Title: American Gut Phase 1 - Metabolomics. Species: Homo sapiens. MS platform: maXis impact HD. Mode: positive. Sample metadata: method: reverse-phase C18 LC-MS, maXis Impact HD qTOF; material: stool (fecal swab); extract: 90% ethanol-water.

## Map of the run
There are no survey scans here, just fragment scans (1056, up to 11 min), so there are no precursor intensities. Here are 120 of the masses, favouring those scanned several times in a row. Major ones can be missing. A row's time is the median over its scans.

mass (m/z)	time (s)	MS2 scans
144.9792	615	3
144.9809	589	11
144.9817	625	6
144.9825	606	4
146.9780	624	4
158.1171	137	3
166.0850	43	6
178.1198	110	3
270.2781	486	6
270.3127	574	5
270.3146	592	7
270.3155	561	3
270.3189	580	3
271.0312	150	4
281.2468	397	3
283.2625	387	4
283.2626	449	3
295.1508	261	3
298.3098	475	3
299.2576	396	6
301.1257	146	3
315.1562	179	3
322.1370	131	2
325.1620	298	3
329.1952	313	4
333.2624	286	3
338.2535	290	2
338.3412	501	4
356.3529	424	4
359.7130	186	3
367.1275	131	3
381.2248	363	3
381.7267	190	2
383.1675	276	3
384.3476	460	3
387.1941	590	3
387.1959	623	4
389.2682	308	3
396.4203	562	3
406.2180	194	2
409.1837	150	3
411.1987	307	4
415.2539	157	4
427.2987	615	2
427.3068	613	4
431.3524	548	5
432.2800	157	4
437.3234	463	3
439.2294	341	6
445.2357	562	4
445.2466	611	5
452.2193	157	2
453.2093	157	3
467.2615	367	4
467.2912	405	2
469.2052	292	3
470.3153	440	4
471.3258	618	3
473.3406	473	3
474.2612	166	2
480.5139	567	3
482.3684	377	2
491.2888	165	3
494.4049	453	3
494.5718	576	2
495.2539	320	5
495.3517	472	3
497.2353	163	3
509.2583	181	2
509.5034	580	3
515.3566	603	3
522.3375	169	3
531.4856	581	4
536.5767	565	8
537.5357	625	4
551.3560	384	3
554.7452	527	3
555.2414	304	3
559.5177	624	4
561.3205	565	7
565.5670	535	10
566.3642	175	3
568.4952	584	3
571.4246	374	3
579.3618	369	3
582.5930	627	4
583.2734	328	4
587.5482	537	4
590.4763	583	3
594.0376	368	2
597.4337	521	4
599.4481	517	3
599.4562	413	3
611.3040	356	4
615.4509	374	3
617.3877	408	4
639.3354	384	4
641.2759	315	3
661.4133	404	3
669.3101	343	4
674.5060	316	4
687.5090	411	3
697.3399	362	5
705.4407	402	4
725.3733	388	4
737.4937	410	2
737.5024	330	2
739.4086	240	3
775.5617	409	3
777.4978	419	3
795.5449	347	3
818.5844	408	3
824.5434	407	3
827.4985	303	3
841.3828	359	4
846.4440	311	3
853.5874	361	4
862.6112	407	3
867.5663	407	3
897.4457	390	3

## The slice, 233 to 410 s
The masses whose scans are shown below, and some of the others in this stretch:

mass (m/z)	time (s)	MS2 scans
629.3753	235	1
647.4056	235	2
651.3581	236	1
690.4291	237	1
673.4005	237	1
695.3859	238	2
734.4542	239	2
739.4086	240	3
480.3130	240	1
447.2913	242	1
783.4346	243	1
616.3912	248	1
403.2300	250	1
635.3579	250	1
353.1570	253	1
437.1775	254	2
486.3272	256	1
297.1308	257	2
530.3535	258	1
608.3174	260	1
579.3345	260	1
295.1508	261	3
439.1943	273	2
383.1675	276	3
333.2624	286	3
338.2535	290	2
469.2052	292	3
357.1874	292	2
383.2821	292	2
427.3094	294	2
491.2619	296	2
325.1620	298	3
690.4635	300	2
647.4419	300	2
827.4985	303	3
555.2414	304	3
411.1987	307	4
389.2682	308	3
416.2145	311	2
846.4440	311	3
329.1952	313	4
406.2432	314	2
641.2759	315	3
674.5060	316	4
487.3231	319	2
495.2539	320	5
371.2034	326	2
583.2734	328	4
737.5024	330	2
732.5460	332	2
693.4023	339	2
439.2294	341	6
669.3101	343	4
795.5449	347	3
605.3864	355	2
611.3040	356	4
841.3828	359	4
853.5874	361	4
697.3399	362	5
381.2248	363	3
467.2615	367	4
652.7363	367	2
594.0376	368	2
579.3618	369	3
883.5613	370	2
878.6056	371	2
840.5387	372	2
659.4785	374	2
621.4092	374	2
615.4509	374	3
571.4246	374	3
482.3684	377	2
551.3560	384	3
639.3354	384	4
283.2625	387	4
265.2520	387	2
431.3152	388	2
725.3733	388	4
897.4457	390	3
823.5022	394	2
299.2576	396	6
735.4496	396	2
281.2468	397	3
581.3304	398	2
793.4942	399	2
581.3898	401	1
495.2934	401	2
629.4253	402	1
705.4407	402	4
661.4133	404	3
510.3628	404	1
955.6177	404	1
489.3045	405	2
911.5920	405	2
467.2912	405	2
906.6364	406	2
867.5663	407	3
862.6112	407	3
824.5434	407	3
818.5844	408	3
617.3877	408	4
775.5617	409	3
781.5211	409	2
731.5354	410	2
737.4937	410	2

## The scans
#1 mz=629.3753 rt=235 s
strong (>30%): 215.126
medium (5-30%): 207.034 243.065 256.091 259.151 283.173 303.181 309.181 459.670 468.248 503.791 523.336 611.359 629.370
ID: Ion C29H57O14+, likely [M+H]+ of C29H56O14; structure open. This scan alone may not settle the call.
Structure candidates for C29H56O14 [M+H]+, most likely first: C#CCOCCOCCOCCOCCOCCOCCOCCOCCOCCOCCOCCOCCOCCO: 0.35 | none of these: 0.65
Peak assignments: 629.370 C29H57O14+ precursor | 611.359 C29H55O13+ (loss of H2O) | 303.181 C15H27O6+ | 283.173 C12H27O7+ | 243.065 C14H11O4+ | 215.126 C11H19O4+

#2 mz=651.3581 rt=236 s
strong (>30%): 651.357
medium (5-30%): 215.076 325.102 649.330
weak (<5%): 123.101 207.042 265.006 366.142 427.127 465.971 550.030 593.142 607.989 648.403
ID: Appears at about the same time as scan 1, and together they fit one molecule, C29H56O14, as [M+H]+ there and [M+Na]+ here. So this ion is probably C29H56NaO14+.

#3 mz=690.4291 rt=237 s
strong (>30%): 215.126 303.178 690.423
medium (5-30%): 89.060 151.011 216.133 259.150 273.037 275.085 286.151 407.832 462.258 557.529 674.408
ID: Ion formula C31H64NO15+; adduct and structure open. This scan alone may not settle the call.

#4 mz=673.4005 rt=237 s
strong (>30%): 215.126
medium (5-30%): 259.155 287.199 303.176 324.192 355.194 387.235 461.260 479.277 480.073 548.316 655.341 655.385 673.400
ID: Best ion formula, uncertain: C31H61O15+. This scan alone may not settle the call.

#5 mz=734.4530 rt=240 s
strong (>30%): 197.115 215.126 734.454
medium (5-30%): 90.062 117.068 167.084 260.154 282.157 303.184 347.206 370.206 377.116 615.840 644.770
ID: Ion formula C33H68NO16+; adduct and structure open. This scan alone may not settle the call.

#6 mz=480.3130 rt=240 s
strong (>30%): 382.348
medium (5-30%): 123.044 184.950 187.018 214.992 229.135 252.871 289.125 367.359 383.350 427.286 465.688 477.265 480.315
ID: Best ion formula, uncertain: C27H46NO4S+. Another ion of the same compound would help confirm this.
Peak assignments: 480.315 C27H46NO4S+ precursor | 427.286 C24H43O4S+ (loss of C3H3N) | 382.348 C27H44N+ (loss of H2O4S) | 123.044 C7H7O2+

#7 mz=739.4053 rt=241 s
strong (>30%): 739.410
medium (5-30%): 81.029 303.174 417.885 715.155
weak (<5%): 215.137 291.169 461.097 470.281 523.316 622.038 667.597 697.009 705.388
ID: Best ion formula, uncertain: C33H64NaO16+. Another ion of the same compound would help confirm this.

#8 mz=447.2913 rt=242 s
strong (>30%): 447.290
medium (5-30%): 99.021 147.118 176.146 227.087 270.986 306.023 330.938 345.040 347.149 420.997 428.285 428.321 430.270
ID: Best ion formula, uncertain: C21H44NaO8+. Another ion of the same compound would help confirm this.

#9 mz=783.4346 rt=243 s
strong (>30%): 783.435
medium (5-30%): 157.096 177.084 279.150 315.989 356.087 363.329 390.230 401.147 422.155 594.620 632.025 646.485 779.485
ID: Ion formula C35H68NaO17+; adduct and structure open. Another ion of the same compound would help confirm this.

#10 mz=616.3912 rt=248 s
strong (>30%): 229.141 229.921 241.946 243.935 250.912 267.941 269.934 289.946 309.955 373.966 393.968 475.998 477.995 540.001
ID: Best ion formula, uncertain: C28H58NO13+. This scan alone may not settle the call. Some main peaks are unassigned, so the spectrum may be mixed.

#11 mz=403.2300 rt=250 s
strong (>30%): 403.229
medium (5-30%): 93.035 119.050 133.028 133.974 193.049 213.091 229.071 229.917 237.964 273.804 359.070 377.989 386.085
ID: Best ion formula, uncertain: C24H35O3S+. This scan alone may not settle the call.

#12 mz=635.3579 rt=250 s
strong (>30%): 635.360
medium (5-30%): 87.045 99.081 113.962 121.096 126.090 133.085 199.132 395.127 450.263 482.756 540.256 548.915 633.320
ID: Best ion formula, uncertain: C29H56NaO13+. Another ion of the same compound would help confirm this.

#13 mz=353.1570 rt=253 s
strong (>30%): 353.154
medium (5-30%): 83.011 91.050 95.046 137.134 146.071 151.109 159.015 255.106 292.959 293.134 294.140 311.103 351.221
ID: Neutral losses: C2H4O2 to 293.134. No formula scored well. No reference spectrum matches.

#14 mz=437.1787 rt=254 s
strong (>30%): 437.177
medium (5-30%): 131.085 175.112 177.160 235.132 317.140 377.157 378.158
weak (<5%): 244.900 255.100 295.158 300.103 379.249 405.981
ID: Best ion formula, uncertain: C20H30NaO9+.

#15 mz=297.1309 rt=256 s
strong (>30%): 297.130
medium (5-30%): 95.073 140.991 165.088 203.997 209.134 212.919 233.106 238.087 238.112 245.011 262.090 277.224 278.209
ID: Best ion formula, uncertain: C13H22NaO6+. This scan alone may not settle the call.

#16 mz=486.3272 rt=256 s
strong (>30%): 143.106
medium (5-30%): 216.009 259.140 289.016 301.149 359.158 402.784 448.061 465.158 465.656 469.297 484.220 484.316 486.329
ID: Best ion formula, uncertain: C22H48NO10+. Another ion of the same compound would help confirm this.
Peak assignments: 486.329 C22H48NO10+ precursor | 301.149 C11H25O9+ | 143.106 C8H15O2+

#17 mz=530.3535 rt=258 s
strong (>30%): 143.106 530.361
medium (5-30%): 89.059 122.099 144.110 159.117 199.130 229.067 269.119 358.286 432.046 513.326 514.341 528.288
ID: Best ion formula, uncertain: C24H52NO11+.
Peak assignments: 513.326 C24H49O11+ (loss of NH3) | 159.117 C12H15+ | 143.106 C8H15O2+ | 89.059 C4H9O2+

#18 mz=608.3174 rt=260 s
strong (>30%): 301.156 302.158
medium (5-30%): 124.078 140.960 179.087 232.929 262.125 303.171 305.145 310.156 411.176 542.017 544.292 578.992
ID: Best ion formula, uncertain: C33H43N4O7+. The selected precursor is its M+1 isotope peak.

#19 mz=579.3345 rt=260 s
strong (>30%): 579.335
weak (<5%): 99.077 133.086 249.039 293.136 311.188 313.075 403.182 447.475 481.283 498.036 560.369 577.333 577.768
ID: Best ion formula, uncertain: C26H52NaO12+. Another ion of the same compound would help confirm this.

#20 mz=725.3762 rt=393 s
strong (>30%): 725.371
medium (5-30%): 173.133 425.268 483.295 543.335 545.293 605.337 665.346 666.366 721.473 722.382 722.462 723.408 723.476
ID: Best ion formula, uncertain: C35H58NaO14+. This scan alone may not settle the call.

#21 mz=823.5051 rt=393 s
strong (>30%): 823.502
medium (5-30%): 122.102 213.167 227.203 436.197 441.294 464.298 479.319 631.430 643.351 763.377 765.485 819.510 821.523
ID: Best ion formula, uncertain: C39H76NaO16+. Another ion of the same compound would help confirm this.

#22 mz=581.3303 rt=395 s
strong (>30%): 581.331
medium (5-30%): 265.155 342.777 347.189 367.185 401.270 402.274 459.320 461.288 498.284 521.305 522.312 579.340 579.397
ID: Best ion formula, uncertain: C29H50NaO10+. This scan alone may not settle the call.

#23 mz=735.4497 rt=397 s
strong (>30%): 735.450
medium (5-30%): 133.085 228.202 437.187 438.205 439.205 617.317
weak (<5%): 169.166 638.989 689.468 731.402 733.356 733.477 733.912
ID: Best ion formula, uncertain: C35H68NaO14+. Another ion of the same compound would help confirm this.

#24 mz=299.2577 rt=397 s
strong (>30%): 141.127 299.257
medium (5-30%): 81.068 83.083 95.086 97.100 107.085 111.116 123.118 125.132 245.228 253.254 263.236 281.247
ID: Ion C18H35O3+, likely [M+H]+ of C18H34O3; structure open.
Structure candidates for C18H34O3 [M+H]+, most likely first: 10-Oxooctadecanoic acid, CCCCCCCCC(=O)CCCCCCCCC(=O)O: 0.26 | FA 18:1+1O, CCCCCCCCC1OC1CCCCCCCC(=O)O: 0.05 | none of these: 0.69
Peak assignments: 299.257 C18H35O3+ precursor | 281.247 C18H33O2+ (loss of H2O) | 263.236 C18H31O+ (loss of 2 H2O) | 253.254 C17H33O+ (loss of CH2O2) | 141.127 C9H17O+ | 125.132 C9H17+ | 111.116 C8H15+ | 107.085 C8H11+ | 95.086 C7H11+

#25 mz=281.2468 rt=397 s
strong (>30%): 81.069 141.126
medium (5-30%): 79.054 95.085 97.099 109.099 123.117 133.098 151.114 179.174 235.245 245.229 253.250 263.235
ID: Comes out with scan 24, and the two masses fit one molecule, C18H34O3, as [M+H]+ there and [M+H-H2O]+ here. The ion is then C18H33O2+.

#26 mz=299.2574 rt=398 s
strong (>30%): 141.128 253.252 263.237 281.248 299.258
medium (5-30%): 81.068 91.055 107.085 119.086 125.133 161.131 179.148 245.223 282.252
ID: Ion formula C18H35O3+; adduct and structure open.

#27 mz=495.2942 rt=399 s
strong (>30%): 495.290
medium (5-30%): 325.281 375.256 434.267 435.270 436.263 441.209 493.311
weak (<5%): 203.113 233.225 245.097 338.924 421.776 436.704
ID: Best ion formula, uncertain: C25H44NaO8+. This scan alone may not settle the call.

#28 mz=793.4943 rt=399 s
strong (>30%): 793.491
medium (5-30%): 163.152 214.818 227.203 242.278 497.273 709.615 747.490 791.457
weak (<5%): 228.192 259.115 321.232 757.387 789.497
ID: Ion formula C38H74NaO15+; adduct and structure open. Another ion of the same compound would help confirm this.

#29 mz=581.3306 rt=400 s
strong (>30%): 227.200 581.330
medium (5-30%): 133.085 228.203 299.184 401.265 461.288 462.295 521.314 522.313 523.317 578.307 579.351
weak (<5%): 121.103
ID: Best ion formula, uncertain: C29H50NaO10+. This scan alone may not settle the call.
Peak assignments: 581.330 C29H50NaO10+ precursor | 401.265 C23H38NaO4+ | 227.200 C14H27O2+

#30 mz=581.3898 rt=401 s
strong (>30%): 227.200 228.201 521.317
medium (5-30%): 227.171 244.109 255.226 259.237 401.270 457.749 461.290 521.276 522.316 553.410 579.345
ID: Best ion formula, uncertain: C29H57O11+. This scan alone may not settle the call.

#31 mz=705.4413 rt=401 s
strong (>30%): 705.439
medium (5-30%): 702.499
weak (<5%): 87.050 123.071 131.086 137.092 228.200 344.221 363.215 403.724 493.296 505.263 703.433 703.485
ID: Best ion formula, uncertain: C34H66NaO13+. This scan alone may not settle the call.

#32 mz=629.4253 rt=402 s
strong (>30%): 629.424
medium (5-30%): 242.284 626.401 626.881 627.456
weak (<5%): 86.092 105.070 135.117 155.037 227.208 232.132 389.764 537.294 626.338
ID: Best ion formula, uncertain: C34H61O10+. This scan alone may not settle the call.

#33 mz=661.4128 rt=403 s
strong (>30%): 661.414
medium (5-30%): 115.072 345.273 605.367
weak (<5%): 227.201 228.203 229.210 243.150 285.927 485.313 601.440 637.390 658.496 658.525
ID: Best ion formula, uncertain: C34H61O12+. This scan alone may not settle the call.

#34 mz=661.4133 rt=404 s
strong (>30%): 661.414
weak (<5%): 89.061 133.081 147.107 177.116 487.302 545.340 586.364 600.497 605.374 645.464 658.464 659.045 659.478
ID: Best ion formula, uncertain: C34H61O12+. This scan alone may not settle the call.

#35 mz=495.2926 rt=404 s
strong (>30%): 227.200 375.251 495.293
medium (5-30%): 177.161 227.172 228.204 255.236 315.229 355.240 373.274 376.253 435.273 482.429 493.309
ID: Best ion formula, uncertain: C25H44NaO8+. This scan alone may not settle the call.
Peak assignments: 495.293 C25H44NaO8+ precursor | 373.274 C24H37O3+ | 315.229 C19H32NaO2+ | 227.200 C14H27O2+

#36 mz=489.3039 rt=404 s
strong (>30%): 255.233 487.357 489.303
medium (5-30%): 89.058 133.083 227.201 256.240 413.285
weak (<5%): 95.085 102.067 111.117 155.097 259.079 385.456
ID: Fragments with one fitting formula: 111.117 C8H15+, 95.085 C7H11+. No formula scored well. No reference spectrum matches.

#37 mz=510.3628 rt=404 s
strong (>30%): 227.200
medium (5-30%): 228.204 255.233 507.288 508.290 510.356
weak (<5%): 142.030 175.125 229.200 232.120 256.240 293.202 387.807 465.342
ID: Best ion formula, uncertain: C25H52NO9+.
Structure candidates for C25H48O9 [M+NH4]+, most likely first: CCCCCCCCCCCC(=O)OCCOCCOCCOCCOCCOCC(=O)OC: 0.42 | CCCCCCCCCCCC(=O)OCCOCCOCCOCCOCCOCCC(=O)O: 0.12 | none of these: 0.46
Peak assignments: 465.342 C24H49O8+ (loss of CH3NO) | 255.233 C16H31O2+ | 227.200 C14H27O2+

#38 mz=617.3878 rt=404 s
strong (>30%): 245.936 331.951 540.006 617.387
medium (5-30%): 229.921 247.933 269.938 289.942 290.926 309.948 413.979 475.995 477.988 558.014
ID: Best ion formula, uncertain: C30H58NaO11+. This scan alone may not settle the call. Some main peaks are unassigned, so the spectrum may be mixed.

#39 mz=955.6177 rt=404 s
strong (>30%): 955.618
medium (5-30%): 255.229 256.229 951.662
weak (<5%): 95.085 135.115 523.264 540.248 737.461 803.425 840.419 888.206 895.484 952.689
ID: Ion formula C46H92NaO18+; adduct and structure open. Another ion of the same compound would help confirm this.

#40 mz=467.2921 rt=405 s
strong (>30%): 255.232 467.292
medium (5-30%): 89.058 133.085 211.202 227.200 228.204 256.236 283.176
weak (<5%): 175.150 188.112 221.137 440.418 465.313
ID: Best ion formula, uncertain: C28H39N2O4+. This scan alone may not settle the call.
Peak assignments: 467.292 C28H39N2O4+ precursor | 283.176 C15H25NO4+• | 255.232 C16H31O2+ | 227.200 C14H27O2+

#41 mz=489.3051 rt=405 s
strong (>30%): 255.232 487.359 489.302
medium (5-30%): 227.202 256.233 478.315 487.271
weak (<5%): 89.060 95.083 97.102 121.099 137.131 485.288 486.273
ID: Best ion formula, uncertain: C25H45O9+. This spectrum alone may not be enough to confirm it.

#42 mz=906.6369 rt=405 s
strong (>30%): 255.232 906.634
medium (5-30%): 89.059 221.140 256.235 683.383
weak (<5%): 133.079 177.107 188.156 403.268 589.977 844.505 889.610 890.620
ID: [M+NH4]+ of C44H88O17; probably CCCCCCCCCCCCCC(=O)OCCOCCOCCOCCOCCOCCOCCOCCOCCOCCOCCOCCOCCOCCOCCO or a near isomer.
Peak assignments: 906.634 C44H92NO17+ precursor | 255.232 C16H31O2+ | 89.059 C4H9O2+

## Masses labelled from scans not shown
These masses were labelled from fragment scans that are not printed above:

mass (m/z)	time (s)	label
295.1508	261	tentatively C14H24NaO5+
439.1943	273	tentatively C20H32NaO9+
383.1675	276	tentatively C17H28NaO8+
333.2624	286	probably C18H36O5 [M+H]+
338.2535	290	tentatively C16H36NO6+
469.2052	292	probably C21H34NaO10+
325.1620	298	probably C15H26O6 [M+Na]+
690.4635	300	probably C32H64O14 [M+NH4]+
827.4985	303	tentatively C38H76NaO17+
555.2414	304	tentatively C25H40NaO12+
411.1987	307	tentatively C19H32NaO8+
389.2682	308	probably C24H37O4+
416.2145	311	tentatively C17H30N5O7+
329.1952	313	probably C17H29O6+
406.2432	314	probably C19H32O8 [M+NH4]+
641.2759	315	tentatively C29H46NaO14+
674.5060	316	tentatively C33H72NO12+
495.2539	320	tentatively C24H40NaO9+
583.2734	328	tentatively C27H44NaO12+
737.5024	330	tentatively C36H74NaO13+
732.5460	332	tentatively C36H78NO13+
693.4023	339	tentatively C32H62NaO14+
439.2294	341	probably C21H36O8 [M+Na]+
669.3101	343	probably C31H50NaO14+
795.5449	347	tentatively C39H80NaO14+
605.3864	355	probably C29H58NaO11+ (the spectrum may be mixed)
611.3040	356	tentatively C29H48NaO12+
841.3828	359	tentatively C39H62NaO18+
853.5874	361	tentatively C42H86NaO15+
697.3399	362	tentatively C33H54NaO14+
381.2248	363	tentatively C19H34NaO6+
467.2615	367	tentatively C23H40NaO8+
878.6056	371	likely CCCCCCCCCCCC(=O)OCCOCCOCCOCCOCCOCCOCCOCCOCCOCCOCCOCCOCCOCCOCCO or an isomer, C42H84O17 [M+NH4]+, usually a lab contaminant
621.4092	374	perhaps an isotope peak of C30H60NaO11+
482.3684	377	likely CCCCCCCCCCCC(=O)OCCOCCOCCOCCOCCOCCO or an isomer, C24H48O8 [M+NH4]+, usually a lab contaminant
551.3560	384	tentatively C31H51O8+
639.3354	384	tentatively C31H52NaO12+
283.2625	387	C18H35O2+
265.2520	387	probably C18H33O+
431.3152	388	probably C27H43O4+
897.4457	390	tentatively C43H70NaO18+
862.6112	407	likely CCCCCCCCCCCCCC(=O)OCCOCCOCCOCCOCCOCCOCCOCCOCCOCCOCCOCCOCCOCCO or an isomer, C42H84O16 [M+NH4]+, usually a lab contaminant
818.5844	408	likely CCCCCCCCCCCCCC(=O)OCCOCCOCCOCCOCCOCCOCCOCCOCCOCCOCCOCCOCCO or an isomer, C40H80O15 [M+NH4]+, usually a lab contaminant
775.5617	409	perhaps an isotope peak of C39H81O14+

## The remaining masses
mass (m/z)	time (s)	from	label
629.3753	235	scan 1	probably C29H56O14 [M+H]+
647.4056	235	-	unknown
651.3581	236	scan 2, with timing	probably [M+Na]+ of the molecule that gives 629.3753 (C29H56O14)
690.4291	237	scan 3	probably C31H64NO15+
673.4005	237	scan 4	tentatively C31H61O15+
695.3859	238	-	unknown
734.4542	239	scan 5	probably C33H68NO16+
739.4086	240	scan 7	tentatively C33H64NaO16+
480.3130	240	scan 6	tentatively C27H46NO4S+
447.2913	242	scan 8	tentatively C21H44NaO8+
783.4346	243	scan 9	probably C35H68NaO17+
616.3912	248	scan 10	tentatively C28H58NO13+ (the spectrum may be mixed)
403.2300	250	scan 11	tentatively C24H35O3S+
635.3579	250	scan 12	tentatively C29H56NaO13+
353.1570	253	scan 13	unknown
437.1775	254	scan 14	tentatively C20H30NaO9+
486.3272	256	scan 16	tentatively C22H48NO10+
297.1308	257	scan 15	tentatively C13H22NaO6+
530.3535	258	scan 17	tentatively C24H52NO11+
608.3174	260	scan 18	perhaps an isotope peak of C33H43N4O7+
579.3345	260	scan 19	tentatively C26H52NaO12+
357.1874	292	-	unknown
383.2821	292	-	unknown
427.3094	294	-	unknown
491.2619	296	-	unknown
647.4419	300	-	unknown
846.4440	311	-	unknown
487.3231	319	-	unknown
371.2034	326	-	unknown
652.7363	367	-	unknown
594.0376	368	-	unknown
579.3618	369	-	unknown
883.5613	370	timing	probably [M+Na]+ of the molecule that gives 878.6056 (C42H84O17), usually a lab contaminant
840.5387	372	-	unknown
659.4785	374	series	probably an ethoxylated polymer, in a series 44.026 Da apart in neutral mass
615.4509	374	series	probably an ethoxylated polymer, in a series 44.026 Da apart in neutral mass
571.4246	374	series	probably an ethoxylated polymer, in a series 44.026 Da apart in neutral mass
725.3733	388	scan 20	tentatively C35H58NaO14+
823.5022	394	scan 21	tentatively C39H76NaO16+, in a PEG-type series, so probably a contaminant
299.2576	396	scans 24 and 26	probably C18H34O3 [M+H]+
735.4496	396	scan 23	tentatively C35H68NaO14+, in a PEG-type series, so probably a contaminant
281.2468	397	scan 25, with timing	probably [M+H-H2O]+ of the molecule that gives 299.2576 (C18H34O3)
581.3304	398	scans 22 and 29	tentatively C29H50NaO10+
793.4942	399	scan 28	probably C38H74NaO15+, in a PEG-type series, so probably a contaminant
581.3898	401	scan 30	tentatively C29H57O11+
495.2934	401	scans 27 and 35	tentatively C25H44NaO8+
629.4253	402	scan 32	tentatively C34H61O10+
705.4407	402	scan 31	tentatively C34H66NaO13+, in a PEG-type series, so probably a contaminant
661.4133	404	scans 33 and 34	tentatively C34H61O12+, in a PEG-type series, so probably a contaminant
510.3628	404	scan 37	tentatively C25H52NO9+
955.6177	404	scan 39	probably C46H92NaO18+
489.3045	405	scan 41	tentatively C25H45O9+
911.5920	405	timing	probably [M+Na]+ of the molecule that gives 906.6364 (C44H88O17), usually a lab contaminant
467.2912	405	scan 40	tentatively C28H39N2O4+
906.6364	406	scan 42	likely CCCCCCCCCCCCCC(=O)OCCOCCOCCOCCOCCOCCOCCOCCOCCOCCOCCOCCOCCOCCOCCO or an isomer, C44H88O17 [M+NH4]+, usually a lab contaminant
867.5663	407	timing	probably [M+Na]+ of the molecule that gives 862.6112 (C42H84O16), usually a lab contaminant
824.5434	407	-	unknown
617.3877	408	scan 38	tentatively C30H58NaO11+ (the spectrum may be mixed), in a PEG-type series, so probably a contaminant
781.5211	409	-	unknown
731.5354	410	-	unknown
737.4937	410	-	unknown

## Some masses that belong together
- At 235 s, 2 masses probably come from one molecule, C29H56O14: 629.3753 [M+H]+ and 651.3581 [M+Na]+.
- At 371 s, 2 masses probably come from one molecule, likely CCCCCCCCCCCC(=O)OCCOCCOCCOCCOCCOCCOCCOCCOCCOCCOCCOCCOCCOCCOCCO or an isomer (C42H84O17), usually a lab contaminant: 878.6056 [M+NH4]+ and 883.5613 [M+Na]+.
- At 396 s, 2 masses probably come from one molecule, C18H34O3: 299.2576 [M+H]+ and 281.2468 [M+H-H2O]+.
- At 406 s, 2 masses probably come from one molecule, likely CCCCCCCCCCCCCC(=O)OCCOCCOCCOCCOCCOCCOCCOCCOCCOCCOCCOCCOCCOCCOCCO or an isomer (C44H88O17), usually a lab contaminant: 906.6364 [M+NH4]+ and 911.5920 [M+Na]+.
- At 407 s, 2 masses probably come from one molecule, likely CCCCCCCCCCCCCC(=O)OCCOCCOCCOCCOCCOCCOCCOCCOCCOCCOCCOCCOCCOCCO or an isomer (C42H84O16), usually a lab contaminant: 862.6112 [M+NH4]+ and 867.5663 [M+Na]+.